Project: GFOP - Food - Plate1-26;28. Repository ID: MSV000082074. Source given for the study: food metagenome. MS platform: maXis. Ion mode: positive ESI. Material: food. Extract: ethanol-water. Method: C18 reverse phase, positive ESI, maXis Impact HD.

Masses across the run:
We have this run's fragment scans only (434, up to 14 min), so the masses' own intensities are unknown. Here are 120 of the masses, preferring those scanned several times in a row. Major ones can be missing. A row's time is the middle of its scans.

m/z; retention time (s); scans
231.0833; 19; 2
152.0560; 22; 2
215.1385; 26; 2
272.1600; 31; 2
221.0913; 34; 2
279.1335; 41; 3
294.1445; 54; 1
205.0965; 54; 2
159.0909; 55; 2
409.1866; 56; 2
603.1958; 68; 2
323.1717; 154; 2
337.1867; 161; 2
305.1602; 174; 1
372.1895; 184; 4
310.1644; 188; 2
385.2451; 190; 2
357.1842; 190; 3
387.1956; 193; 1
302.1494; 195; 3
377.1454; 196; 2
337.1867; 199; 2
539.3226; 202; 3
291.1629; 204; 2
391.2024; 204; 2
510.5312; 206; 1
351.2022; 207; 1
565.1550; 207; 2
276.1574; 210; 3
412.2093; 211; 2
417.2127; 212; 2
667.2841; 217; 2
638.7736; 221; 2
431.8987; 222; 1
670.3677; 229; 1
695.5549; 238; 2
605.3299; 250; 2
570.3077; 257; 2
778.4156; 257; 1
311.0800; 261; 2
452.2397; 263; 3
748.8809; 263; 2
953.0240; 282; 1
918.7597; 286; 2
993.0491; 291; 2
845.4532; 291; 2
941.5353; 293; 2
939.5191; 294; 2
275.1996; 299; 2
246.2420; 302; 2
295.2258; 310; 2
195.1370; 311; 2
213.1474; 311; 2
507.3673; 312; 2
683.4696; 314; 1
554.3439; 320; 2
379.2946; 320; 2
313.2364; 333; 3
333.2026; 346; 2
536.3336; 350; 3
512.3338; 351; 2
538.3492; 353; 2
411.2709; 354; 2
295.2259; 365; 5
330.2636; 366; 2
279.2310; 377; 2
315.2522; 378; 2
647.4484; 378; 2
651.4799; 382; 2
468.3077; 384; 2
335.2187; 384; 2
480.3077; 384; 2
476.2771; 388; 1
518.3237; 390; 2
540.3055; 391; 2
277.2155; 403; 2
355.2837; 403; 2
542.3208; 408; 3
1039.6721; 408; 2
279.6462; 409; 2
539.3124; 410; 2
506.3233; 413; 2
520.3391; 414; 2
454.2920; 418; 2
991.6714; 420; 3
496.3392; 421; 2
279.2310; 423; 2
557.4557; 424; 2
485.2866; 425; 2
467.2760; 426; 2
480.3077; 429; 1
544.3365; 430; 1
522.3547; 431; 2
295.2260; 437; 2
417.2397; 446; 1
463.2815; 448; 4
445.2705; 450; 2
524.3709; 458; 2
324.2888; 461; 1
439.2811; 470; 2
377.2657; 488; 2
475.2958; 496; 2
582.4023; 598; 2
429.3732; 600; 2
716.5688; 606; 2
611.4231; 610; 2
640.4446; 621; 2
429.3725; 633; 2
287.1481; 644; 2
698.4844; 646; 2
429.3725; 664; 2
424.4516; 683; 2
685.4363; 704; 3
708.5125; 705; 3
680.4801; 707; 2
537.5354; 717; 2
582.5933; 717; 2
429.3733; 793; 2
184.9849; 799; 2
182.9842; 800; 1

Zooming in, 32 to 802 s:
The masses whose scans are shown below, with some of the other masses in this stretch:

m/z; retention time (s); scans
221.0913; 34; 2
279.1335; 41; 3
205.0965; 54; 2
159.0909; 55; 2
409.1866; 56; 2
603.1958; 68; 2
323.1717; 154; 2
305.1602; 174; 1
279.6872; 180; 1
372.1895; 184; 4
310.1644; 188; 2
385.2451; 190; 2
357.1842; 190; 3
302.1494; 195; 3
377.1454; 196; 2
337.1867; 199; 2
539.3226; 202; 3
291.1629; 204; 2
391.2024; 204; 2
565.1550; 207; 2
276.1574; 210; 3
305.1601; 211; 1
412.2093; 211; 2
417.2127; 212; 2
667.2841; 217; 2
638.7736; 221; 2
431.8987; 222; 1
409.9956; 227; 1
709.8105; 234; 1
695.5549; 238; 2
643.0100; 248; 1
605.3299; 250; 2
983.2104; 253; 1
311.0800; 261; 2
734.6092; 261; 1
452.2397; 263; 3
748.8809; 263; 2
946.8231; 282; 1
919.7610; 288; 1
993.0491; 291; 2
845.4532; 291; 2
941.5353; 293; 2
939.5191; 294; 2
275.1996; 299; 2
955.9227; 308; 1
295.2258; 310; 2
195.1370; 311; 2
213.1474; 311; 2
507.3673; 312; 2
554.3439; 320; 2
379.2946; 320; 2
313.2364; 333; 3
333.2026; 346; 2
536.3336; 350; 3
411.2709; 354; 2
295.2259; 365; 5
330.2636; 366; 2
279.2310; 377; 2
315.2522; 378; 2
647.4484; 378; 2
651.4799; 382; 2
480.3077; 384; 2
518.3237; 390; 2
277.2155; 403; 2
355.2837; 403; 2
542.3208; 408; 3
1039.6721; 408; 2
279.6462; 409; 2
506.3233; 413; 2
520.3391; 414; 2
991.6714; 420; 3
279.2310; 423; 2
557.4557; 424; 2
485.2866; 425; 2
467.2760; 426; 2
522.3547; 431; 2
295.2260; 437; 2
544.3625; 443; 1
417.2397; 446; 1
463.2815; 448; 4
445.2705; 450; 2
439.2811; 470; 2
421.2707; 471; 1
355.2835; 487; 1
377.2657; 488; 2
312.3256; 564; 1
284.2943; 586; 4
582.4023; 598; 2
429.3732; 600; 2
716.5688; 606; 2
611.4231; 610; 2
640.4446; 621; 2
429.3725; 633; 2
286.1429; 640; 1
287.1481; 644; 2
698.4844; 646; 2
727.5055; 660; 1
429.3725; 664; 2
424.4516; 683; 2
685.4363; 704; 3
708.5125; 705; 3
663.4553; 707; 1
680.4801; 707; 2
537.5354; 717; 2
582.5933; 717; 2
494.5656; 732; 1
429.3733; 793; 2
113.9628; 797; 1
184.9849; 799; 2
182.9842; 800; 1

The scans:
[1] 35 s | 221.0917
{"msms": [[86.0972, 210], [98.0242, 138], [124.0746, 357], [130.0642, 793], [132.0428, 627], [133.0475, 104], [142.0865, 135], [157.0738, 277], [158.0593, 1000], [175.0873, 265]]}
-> Tentatively Oxindolylalanine, NC(CC1C(=O)Nc2ccccc21)C(=O)O (C11H12N2O3, [M+H]+).
Structure candidates for C11H12N2O3 [M+H]+, most likely first: Oxindolylalanine, NC(CC1C(=O)Nc2ccccc21)C(=O)O: 53% | 2-amino-3-(3-hydroxyindol-3-yl)propanoic acid, NC(CC1(O)C=Nc2ccccc21)C(=O)O: 3% | NC1CC2(O)C(O)c3ccccc3N2C1=O (in silico): 3% | something else: 41%
Peak formulas, by exact mass: 158.0593 C10H8NO+ (loss of CH5NO2) | 132.0428 C8H6NO+ (loss of C3H7NO2) | 130.0642 C9H8N+ (loss of C2H5NO3) | 124.0746 C7H10NO+ (loss of C4H3NO2)

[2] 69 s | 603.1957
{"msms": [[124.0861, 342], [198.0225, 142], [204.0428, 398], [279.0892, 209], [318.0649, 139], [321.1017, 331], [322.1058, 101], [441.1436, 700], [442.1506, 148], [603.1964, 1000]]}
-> Tentatively Cc1cc(C)nc(NS(=O)(=O)c2ccc(NC3OC(CO)C(OC4OC(CO)C(O)C(O)C4O)C(O)C3O)cc2)n1 or a related isomer (C24H34N4O12S, [M+H]+). Class: Benzene and substituted derivatives.
Peak formulas, by exact mass: 603.1964 C24H35N4O12S+ (precursor) | 442.1506 C20H28NO8S+ | 279.0892 C12H15N4O2S+ | 198.0225 C4H8NO8+ | 124.0861 C6H10N3+

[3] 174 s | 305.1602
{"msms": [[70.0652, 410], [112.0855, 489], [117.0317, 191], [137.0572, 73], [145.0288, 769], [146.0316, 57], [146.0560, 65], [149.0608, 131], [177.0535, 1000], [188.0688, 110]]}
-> Likely formula C15H20N4O3 ([M+H]+, ion C15H21N4O3+). Class: Cinnamic acids and derivatives.
Structure candidates for C15H20N4O3 [M+H]+, most likely first: COc1cc(C=CC(=O)NC2CCCN2C(=N)N)ccc1O (in silico): 17% | COc1ccc(C=CC(=O)NC2CCCN2C(=N)N)cc1O: 6% | something else: 77%
Peak formulas, by exact mass: 188.0688 C11H10NO2+ | 177.0535 C10H9O3+ | 112.0855 C5H10N3+ | 70.0652 C4H8N+

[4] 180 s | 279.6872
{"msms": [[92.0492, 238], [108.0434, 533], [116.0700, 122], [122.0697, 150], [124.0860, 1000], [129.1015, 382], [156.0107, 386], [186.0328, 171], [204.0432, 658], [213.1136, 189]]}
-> No confident formula. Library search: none.

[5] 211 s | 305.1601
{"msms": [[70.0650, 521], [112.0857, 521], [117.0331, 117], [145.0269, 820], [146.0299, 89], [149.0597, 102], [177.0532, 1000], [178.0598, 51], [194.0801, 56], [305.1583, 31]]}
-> Likely formula C15H20N4O3 ([M+H]+, ion C15H21N4O3+). Class: Cinnamic acids and derivatives.
Structure candidates for C15H20N4O3 [M+H]+, most likely first: COc1cc(C=CC(=O)NC2CCCN2C(=N)N)ccc1O (in silico): 17% | COc1ccc(C=CC(=O)NC2CCCN2C(=N)N)cc1O: 6% | something else: 77%
Peak formulas, by exact mass: 305.1583 C15H21N4O3+ (precursor) | 194.0801 C10H12NO3+ | 178.0598 C8H8N3O2+ | 177.0532 C10H9O3+ | 145.0269 C9H5O2+ | 117.0331 C8H5O+ | 112.0857 C5H10N3+ | 70.0650 C4H8N+

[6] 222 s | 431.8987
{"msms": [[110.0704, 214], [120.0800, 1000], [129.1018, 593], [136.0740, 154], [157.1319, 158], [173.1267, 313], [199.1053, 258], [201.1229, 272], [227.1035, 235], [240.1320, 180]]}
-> Low-mass fragments fit 129.1018 C6H13N2O+, 120.0800 C8H10N+. No confident formula. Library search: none.

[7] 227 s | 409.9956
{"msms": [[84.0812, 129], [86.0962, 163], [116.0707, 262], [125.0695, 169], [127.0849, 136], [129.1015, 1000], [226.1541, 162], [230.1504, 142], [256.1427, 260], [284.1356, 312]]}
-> Low-mass fragments fit 116.0707 C5H10NO2+, 86.0962 C5H12N+, 84.0812 C5H10N+. No confident formula. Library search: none.

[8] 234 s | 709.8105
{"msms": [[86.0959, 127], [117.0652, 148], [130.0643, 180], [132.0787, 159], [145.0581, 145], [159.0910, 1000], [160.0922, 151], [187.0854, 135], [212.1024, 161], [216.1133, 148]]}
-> Low-mass fragments fit 130.0643 C9H8N+, 86.0959 C5H12N+. No confident formula. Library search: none.

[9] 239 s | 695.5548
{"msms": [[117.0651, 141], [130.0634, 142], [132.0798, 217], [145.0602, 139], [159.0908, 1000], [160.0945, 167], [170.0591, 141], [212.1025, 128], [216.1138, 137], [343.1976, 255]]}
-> Low-mass fragments fit 159.0908 C10H11N2+, 132.0798 C9H10N+, 130.0634 C9H8N+, 117.0651 C4H9N2O2+. No confident formula. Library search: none.

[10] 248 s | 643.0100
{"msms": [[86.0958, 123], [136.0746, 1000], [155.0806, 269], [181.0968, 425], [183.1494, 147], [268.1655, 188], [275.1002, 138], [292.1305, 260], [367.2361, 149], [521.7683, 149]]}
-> Low-mass fragments fit 86.0958 C5H12N+. No confident formula. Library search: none.

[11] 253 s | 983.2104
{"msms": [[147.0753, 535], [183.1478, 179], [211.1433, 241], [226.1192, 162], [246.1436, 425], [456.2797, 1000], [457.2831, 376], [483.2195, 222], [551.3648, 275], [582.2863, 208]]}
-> Low-mass fragments fit 147.0753 C5H11N2O3+. No confident formula. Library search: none.

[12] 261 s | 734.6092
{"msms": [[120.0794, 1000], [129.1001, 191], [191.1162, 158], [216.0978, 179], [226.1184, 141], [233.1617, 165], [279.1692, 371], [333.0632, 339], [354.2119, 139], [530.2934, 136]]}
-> Low-mass fragments fit 120.0794 C8H10N+. No confident formula. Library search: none.

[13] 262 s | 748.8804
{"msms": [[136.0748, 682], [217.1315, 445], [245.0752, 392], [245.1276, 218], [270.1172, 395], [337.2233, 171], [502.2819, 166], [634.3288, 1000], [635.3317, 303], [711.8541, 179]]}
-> No confident formula. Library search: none.

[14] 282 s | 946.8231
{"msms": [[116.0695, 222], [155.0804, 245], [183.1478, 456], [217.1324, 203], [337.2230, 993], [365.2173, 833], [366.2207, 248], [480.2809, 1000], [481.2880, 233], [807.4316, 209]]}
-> Low-mass fragments fit 116.0695 C5H10NO2+. No confident formula. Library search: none.

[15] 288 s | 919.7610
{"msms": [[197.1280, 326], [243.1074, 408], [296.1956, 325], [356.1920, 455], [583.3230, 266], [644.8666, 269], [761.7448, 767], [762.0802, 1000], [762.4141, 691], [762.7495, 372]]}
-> No confident formula. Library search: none.

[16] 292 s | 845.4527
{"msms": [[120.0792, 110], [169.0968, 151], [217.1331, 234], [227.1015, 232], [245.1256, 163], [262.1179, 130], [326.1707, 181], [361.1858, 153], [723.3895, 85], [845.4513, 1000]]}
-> Low-mass fragments fit 120.0792 C8H10N+. No confident formula. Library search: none.

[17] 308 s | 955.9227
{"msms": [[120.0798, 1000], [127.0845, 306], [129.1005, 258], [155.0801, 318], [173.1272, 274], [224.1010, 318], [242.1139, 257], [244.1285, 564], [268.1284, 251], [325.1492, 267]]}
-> Low-mass fragments fit 120.0798 C8H10N+. No confident formula. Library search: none.

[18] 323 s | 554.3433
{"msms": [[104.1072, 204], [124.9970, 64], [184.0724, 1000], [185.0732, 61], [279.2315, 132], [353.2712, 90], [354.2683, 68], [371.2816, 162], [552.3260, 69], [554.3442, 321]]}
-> Likely formula C26H52NO9P ([M+H]+, ion C26H53NO9P+). Class: Glycerophospholipids.
Structure candidates for C26H52NO9P [M+H]+, most likely first: CC(=O)OC(COCCCCCCCCCCCCCCCC(=O)O)COP(=O)([O-])OCC[N+](C)(C)C: 9% | something else: 91%
Peak formulas, by exact mass: 554.3442 C26H53NO9P+ (precursor) | 279.2315 C18H31O2+ | 184.0724 C5H15NO4P+ | 104.1072 C5H14NO+

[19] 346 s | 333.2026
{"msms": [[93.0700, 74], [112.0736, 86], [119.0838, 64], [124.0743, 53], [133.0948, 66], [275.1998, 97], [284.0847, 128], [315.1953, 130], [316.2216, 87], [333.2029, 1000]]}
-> Best ion formula, uncertain: C18H30NaO4+.

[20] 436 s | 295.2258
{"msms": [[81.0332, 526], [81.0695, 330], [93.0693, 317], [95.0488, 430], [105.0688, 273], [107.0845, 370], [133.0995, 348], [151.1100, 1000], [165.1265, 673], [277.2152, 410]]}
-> Likely the lipid FA 18:3;O (C18H30O3, [M+H]+).
Peak formulas, by exact mass: 277.2152 C18H29O2+ (loss of H2O) | 165.1265 C11H17O+ | 151.1100 C10H15O+ | 133.0995 C10H13+ | 107.0845 C8H11+ | 105.0688 C8H9+ | 95.0488 C6H7O+ | 93.0693 C7H9+ | 81.0695 C6H9+ | 81.0332 C5H5O+

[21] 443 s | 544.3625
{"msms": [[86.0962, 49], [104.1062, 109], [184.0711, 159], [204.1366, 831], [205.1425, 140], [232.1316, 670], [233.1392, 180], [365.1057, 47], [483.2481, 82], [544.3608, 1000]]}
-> Low-mass fragments fit 104.1062 C5H14NO+, 86.0962 C5H12N+. Candidate ion formulas, none certain: C32H50NO6+ 0.44. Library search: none.

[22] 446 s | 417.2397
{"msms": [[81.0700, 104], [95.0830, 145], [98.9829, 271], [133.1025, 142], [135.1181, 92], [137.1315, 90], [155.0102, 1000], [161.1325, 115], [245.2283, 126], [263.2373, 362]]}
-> Low-mass fragments fit 137.1315 C10H17+, 81.0700 C6H9+. No confident formula. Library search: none.

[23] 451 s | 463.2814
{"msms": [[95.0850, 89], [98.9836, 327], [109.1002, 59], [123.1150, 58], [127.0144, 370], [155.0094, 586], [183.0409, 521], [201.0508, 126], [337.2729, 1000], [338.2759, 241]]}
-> Tentatively CCCCCC=CCC=CCCCCCCCC(=O)OCC(O)COP(=O)(O)OCC or a related isomer (C23H43O7P, [M+H]+). Class: Glycerophospholipids.
Structure candidates for C23H43O7P [M+H]+, most likely first: CCCCCC=CCC=CCCCCCCCC(=O)OCC(O)COP(=O)(O)OCC: 41% | CCCCCC=CCC=CCCCCCCCC(=O)OC(CO)COP(=O)(O)OCC (in silico): 5% | something else: 54%
Peak formulas, by exact mass: 337.2729 C21H37O3+ | 201.0508 C5H14O6P+ | 183.0409 C5H12O5P+ | 155.0094 C3H8O5P+ | 127.0144 C2H8O4P+ | 109.1002 C8H13+ | 98.9836 H4O4P+ | 95.0850 C7H11+

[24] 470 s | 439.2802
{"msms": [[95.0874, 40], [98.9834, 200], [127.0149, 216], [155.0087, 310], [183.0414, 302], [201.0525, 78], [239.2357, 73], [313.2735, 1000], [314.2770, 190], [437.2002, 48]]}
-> Tentatively CCCCCCCCCCCCCCCC(=O)OCC(O)COP(=O)(O)OCC or a related isomer (C21H43O7P, [M+H]+). Class: Glycerophospholipids.
Peak formulas, by exact mass: 313.2735 C19H37O3+ | 239.2357 C16H31O+ | 183.0414 C5H12O5P+ | 155.0087 C3H8O5P+ | 127.0149 C2H8O4P+ | 98.9834 H4O4P+

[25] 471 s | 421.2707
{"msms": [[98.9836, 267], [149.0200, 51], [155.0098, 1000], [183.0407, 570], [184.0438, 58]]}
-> Elutes with scan 24, and the two masses fit one molecule, C21H43O7P, as [M+H]+ there and [M+H-H2O]+ here. The ion is then C21H42O6P+.
Peak formulas, by exact mass: 183.0407 C5H12O5P+ | 155.0098 C3H8O5P+ | 98.9836 H4O4P+

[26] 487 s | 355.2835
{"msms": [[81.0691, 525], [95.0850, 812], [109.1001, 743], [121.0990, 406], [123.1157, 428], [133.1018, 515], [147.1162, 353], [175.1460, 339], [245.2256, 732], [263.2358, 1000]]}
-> Likely formula C21H38O4 ([M+H]+, ion C21H39O4+).
Peak formulas, by exact mass: 263.2358 C18H31O+ (loss of C3H8O3) | 245.2256 C18H29+ | 175.1460 C13H19+ | 147.1162 C11H15+ | 123.1157 C9H15+ | 109.1001 C8H13+ | 95.0850 C7H11+ | 81.0691 C6H9+

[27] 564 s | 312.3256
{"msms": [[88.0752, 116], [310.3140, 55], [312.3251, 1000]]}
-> Likely formula C20H41NO ([M+H]+, ion C20H42NO+).
Structure candidates for C20H41NO [M+H]+, most likely first: 4-hexadecylmorpholine, CCCCCCCCCCCCCCCCN1CCOCC1: 34% | something else: 66%
Peak formulas, by exact mass: 312.3251 C20H42NO+ (precursor) | 88.0752 C4H10NO+

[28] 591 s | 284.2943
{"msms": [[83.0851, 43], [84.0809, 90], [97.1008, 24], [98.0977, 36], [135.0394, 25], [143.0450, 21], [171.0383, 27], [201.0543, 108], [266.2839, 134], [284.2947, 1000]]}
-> Likely formula C18H37NO ([M+H]+, ion C18H38NO+).

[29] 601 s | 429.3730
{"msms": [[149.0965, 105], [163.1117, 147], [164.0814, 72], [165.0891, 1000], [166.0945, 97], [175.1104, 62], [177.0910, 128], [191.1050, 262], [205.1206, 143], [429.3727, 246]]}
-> The ion is C29H49O2+. This scan alone may not settle the call.
Peak formulas, by exact mass: 429.3727 C29H49O2+ (precursor) | 205.1206 C13H17O2+ | 191.1050 C12H15O2+ | 175.1104 C12H15O+ | 165.0891 C10H13O2+

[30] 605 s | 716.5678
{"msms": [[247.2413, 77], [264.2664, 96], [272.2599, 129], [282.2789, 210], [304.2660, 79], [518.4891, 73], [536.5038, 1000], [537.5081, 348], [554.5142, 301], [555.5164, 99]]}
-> The ion is C40H78NO9+.

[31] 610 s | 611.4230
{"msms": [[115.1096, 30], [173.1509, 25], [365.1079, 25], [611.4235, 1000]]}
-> Best ion formula, uncertain: C36H60NaO6+. This scan alone may not settle the call.

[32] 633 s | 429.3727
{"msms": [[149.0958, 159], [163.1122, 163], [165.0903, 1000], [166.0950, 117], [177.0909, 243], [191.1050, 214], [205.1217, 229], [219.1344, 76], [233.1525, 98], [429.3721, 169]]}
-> Likely formula C29H48O2 ([M+H]+, ion C29H49O2+). Class: Prenol lipids.
Peak formulas, by exact mass: 429.3721 C29H49O2+ (precursor) | 233.1525 C15H21O2+ | 205.1217 C13H17O2+ | 191.1050 C12H15O2+ | 165.0903 C10H13O2+ | 149.0958 C10H13O+

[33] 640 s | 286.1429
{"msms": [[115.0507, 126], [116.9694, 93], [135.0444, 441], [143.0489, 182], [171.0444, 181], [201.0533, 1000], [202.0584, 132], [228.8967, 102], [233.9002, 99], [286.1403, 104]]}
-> The ion is C17H20NO3+. Class: Benzodioxoles. This scan alone may not settle the call.
Peak formulas, by exact mass: 286.1403 C17H20NO3+ (precursor) | 201.0533 C12H9O3+ (loss of C5H11N) | 143.0489 C10H7O+

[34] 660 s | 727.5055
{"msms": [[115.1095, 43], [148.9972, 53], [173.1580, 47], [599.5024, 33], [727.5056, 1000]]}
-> Best ion formula, uncertain: C41H74O8P+. The selected precursor is its M+2 isotope peak.

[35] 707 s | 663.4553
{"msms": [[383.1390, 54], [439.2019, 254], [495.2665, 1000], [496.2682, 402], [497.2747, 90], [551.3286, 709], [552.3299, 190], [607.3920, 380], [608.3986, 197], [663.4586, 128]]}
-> The ion is C42H64O4P+.

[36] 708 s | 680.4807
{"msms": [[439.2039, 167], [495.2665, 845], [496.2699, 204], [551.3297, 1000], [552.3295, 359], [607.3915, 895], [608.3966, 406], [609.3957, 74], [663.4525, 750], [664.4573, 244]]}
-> Best ion formula, uncertain: C42H67NO4P+.

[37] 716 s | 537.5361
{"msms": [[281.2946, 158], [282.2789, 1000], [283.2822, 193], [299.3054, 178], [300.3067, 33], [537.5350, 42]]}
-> Tentatively N-[2-(hexadecanoylamino)ethyl]hexadecanamide, CCCCCCCCCCCCCCCC(=O)NCCNC(=O)CCCCCCCCCCCCCCC or a related isomer (C34H68N2O2, [M+H]+). Class: Fatty Acyls.
Peak formulas, by exact mass: 537.5350 C34H69N2O2+ (precursor) | 299.3054 C18H39N2O+ | 282.2789 C18H36NO+ | 281.2946 C18H37N2+

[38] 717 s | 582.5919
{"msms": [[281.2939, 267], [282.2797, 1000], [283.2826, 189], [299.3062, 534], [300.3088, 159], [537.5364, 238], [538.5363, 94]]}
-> Best ion formula, uncertain: C36H76N3O2+. This scan alone may not settle the call.

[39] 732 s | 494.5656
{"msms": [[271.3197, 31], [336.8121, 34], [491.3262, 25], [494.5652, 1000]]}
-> Best ion formula, uncertain: C34H72N+. This scan alone may not settle the call.

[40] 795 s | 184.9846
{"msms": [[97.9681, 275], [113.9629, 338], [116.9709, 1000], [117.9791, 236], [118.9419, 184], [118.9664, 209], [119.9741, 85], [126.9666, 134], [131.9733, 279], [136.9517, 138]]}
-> Reads as inorganic or metal-containing ion.

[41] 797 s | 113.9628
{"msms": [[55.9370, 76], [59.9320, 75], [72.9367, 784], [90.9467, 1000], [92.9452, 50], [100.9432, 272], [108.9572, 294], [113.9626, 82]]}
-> Reads as inorganic or metal-containing ion.

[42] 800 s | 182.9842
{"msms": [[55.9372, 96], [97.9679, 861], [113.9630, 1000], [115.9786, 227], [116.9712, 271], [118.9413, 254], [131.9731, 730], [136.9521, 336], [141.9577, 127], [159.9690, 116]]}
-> Reads as inorganic or metal-containing ion.

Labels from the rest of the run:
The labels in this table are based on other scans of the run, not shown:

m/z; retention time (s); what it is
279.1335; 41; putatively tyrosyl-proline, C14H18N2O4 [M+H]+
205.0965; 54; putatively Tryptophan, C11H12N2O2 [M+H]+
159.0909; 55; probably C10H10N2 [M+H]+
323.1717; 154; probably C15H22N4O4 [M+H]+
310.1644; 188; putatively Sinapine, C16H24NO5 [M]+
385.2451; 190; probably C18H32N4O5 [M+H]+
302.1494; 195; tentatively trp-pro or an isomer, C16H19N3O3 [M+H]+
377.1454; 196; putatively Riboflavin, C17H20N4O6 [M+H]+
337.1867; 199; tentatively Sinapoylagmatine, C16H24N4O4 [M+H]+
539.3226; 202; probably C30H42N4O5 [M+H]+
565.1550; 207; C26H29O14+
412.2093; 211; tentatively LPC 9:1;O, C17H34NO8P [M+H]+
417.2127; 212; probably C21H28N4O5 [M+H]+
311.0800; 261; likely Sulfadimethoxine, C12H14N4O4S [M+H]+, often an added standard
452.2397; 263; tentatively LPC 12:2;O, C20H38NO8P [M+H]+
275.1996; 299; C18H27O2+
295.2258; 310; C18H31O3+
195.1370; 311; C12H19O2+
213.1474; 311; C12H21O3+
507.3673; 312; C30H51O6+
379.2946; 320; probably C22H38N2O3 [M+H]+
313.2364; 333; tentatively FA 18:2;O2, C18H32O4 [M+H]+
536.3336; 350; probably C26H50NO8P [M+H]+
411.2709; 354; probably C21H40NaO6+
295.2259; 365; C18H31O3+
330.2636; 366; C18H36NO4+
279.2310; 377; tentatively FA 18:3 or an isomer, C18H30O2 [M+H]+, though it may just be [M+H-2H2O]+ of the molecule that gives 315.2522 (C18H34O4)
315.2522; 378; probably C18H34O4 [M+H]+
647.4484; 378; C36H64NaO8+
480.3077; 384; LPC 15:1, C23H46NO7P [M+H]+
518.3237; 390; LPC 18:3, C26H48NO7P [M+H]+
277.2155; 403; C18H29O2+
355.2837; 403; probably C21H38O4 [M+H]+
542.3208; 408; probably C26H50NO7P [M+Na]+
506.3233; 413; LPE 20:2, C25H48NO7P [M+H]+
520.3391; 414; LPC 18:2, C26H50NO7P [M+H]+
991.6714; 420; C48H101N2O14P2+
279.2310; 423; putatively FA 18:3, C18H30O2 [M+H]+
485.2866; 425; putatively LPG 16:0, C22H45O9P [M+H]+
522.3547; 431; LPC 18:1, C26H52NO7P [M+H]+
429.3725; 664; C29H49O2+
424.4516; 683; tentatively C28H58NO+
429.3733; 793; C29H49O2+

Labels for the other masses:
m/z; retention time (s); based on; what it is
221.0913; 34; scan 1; tentatively Oxindolylalanine, C11H12N2O3 [M+H]+
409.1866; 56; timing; probably [2M+H]+ of the molecule that gives 205.0965 (putatively Tryptophan)
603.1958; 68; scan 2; tentatively Cc1cc(C)nc(NS(=O)(=O)c2ccc(NC3OC(CO)C(OC4OC(CO)C(O)C(O)C4O)C(O)C3O)cc2)n1 or an isomer, C24H34N4O12S [M+H]+
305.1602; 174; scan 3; probably C15H20N4O3 [M+H]+
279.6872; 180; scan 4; not assigned
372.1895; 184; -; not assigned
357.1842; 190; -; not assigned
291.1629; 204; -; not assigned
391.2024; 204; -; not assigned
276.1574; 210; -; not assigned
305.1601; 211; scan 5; probably C15H20N4O3 [M+H]+
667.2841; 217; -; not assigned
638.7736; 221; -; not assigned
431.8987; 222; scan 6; not assigned
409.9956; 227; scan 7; not assigned
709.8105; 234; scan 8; not assigned
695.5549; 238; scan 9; not assigned
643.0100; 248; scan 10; not assigned
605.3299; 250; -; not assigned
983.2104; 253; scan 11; not assigned
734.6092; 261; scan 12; not assigned
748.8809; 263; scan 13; not assigned
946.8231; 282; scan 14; not assigned
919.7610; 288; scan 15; not assigned
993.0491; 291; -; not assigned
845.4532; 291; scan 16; not assigned
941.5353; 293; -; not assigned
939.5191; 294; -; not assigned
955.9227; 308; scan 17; not assigned
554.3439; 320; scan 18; probably C26H52NO9P [M+H]+
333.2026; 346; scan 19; tentatively C18H30NaO4+
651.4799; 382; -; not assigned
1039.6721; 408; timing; probably [2M+H]+ of the molecule that gives 542.3208 (C26H50NO7P)
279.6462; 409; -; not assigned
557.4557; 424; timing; probably [2M+H]+ of the molecule that gives 279.2310 (putatively FA 18:3)
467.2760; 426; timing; probably [M+H-H2O]+ of the molecule that gives 485.2866 (putatively LPG 16:0)
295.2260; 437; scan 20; likely FA 18:3;O, C18H30O3 [M+H]+
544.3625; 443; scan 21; not assigned
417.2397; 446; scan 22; not assigned
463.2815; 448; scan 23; tentatively CCCCCC=CCC=CCCCCCCCC(=O)OCC(O)COP(=O)(O)OCC or an isomer, C23H43O7P [M+H]+
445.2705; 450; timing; probably [M+H-H2O]+ of the molecule that gives 463.2815 (tentatively CCCCCC=CCC=CCCCCCCCC(=O)OCC(O)COP(=O)(O)OCC or an isomer)
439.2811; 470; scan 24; tentatively CCCCCCCCCCCCCCCC(=O)OCC(O)COP(=O)(O)OCC or an isomer, C21H43O7P [M+H]+
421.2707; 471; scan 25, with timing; probably [M+H-H2O]+ of the molecule that gives 439.2811 (tentatively CCCCCCCCCCCCCCCC(=O)OCC(O)COP(=O)(O)OCC or an isomer)
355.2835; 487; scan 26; probably C21H38O4 [M+H]+
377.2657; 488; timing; probably [M+Na]+ of the molecule that gives 355.2835 (C21H38O4)
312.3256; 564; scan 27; probably C20H41NO [M+H]+
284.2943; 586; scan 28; probably C18H37NO [M+H]+
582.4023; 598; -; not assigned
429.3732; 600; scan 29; probably C29H49O2+
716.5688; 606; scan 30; probably C40H78NO9+
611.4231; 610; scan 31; tentatively C36H60NaO6+
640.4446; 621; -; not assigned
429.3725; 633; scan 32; probably C29H48O2 [M+H]+
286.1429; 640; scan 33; probably C17H20NO3+
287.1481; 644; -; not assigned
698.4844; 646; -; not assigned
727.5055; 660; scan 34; perhaps an isotope peak of C41H74O8P+
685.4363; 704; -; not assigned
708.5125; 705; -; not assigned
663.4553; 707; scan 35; probably C42H64O4P+
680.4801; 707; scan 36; tentatively C42H67NO4P+
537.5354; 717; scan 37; tentatively N-[2-(hexadecanoylamino)ethyl]hexadecanamide or an isomer, C34H68N2O2 [M+H]+, usually a lab contaminant
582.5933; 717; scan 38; tentatively C36H76N3O2+
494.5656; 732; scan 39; tentatively C34H72N+
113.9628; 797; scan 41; probably an inorganic or metal-containing ion
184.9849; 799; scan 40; probably an inorganic or metal-containing ion
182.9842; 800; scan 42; probably an inorganic or metal-containing ion

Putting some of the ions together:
- At 54 s, 2 masses probably come from one molecule, putatively Tryptophan (C11H12N2O2): 205.0965 [M+H]+ and 409.1866 [2M+H]+.
- At 408 s, 2 masses probably come from one molecule, C26H50NO7P: 542.3208 [M+Na]+ and 1039.6721 [2M+H]+.
- At 423 s, 2 masses probably come from one molecule, putatively FA 18:3 (C18H30O2): 279.2310 [M+H]+ and 557.4557 [2M+H]+.
- At 425 s, 2 masses probably come from one molecule, putatively LPG 16:0 (C22H45O9P): 485.2866 [M+H]+ and 467.2760 [M+H-H2O]+.
- At 448 s, 2 masses probably come from one molecule, tentatively CCCCCC=CCC=CCCCCCCCC(=O)OCC(O)COP(=O)(O)OCC or an isomer (C23H43O7P): 463.2815 [M+H]+ and 445.2705 [M+H-H2O]+.
- At 470 s, 2 masses probably come from one molecule, tentatively CCCCCCCCCCCCCCCC(=O)OCC(O)COP(=O)(O)OCC or an isomer (C21H43O7P): 439.2811 [M+H]+ and 421.2707 [M+H-H2O]+.
- At 487 s, 2 masses probably come from one molecule, C21H38O4: 355.2835 [M+H]+ and 377.2657 [M+Na]+.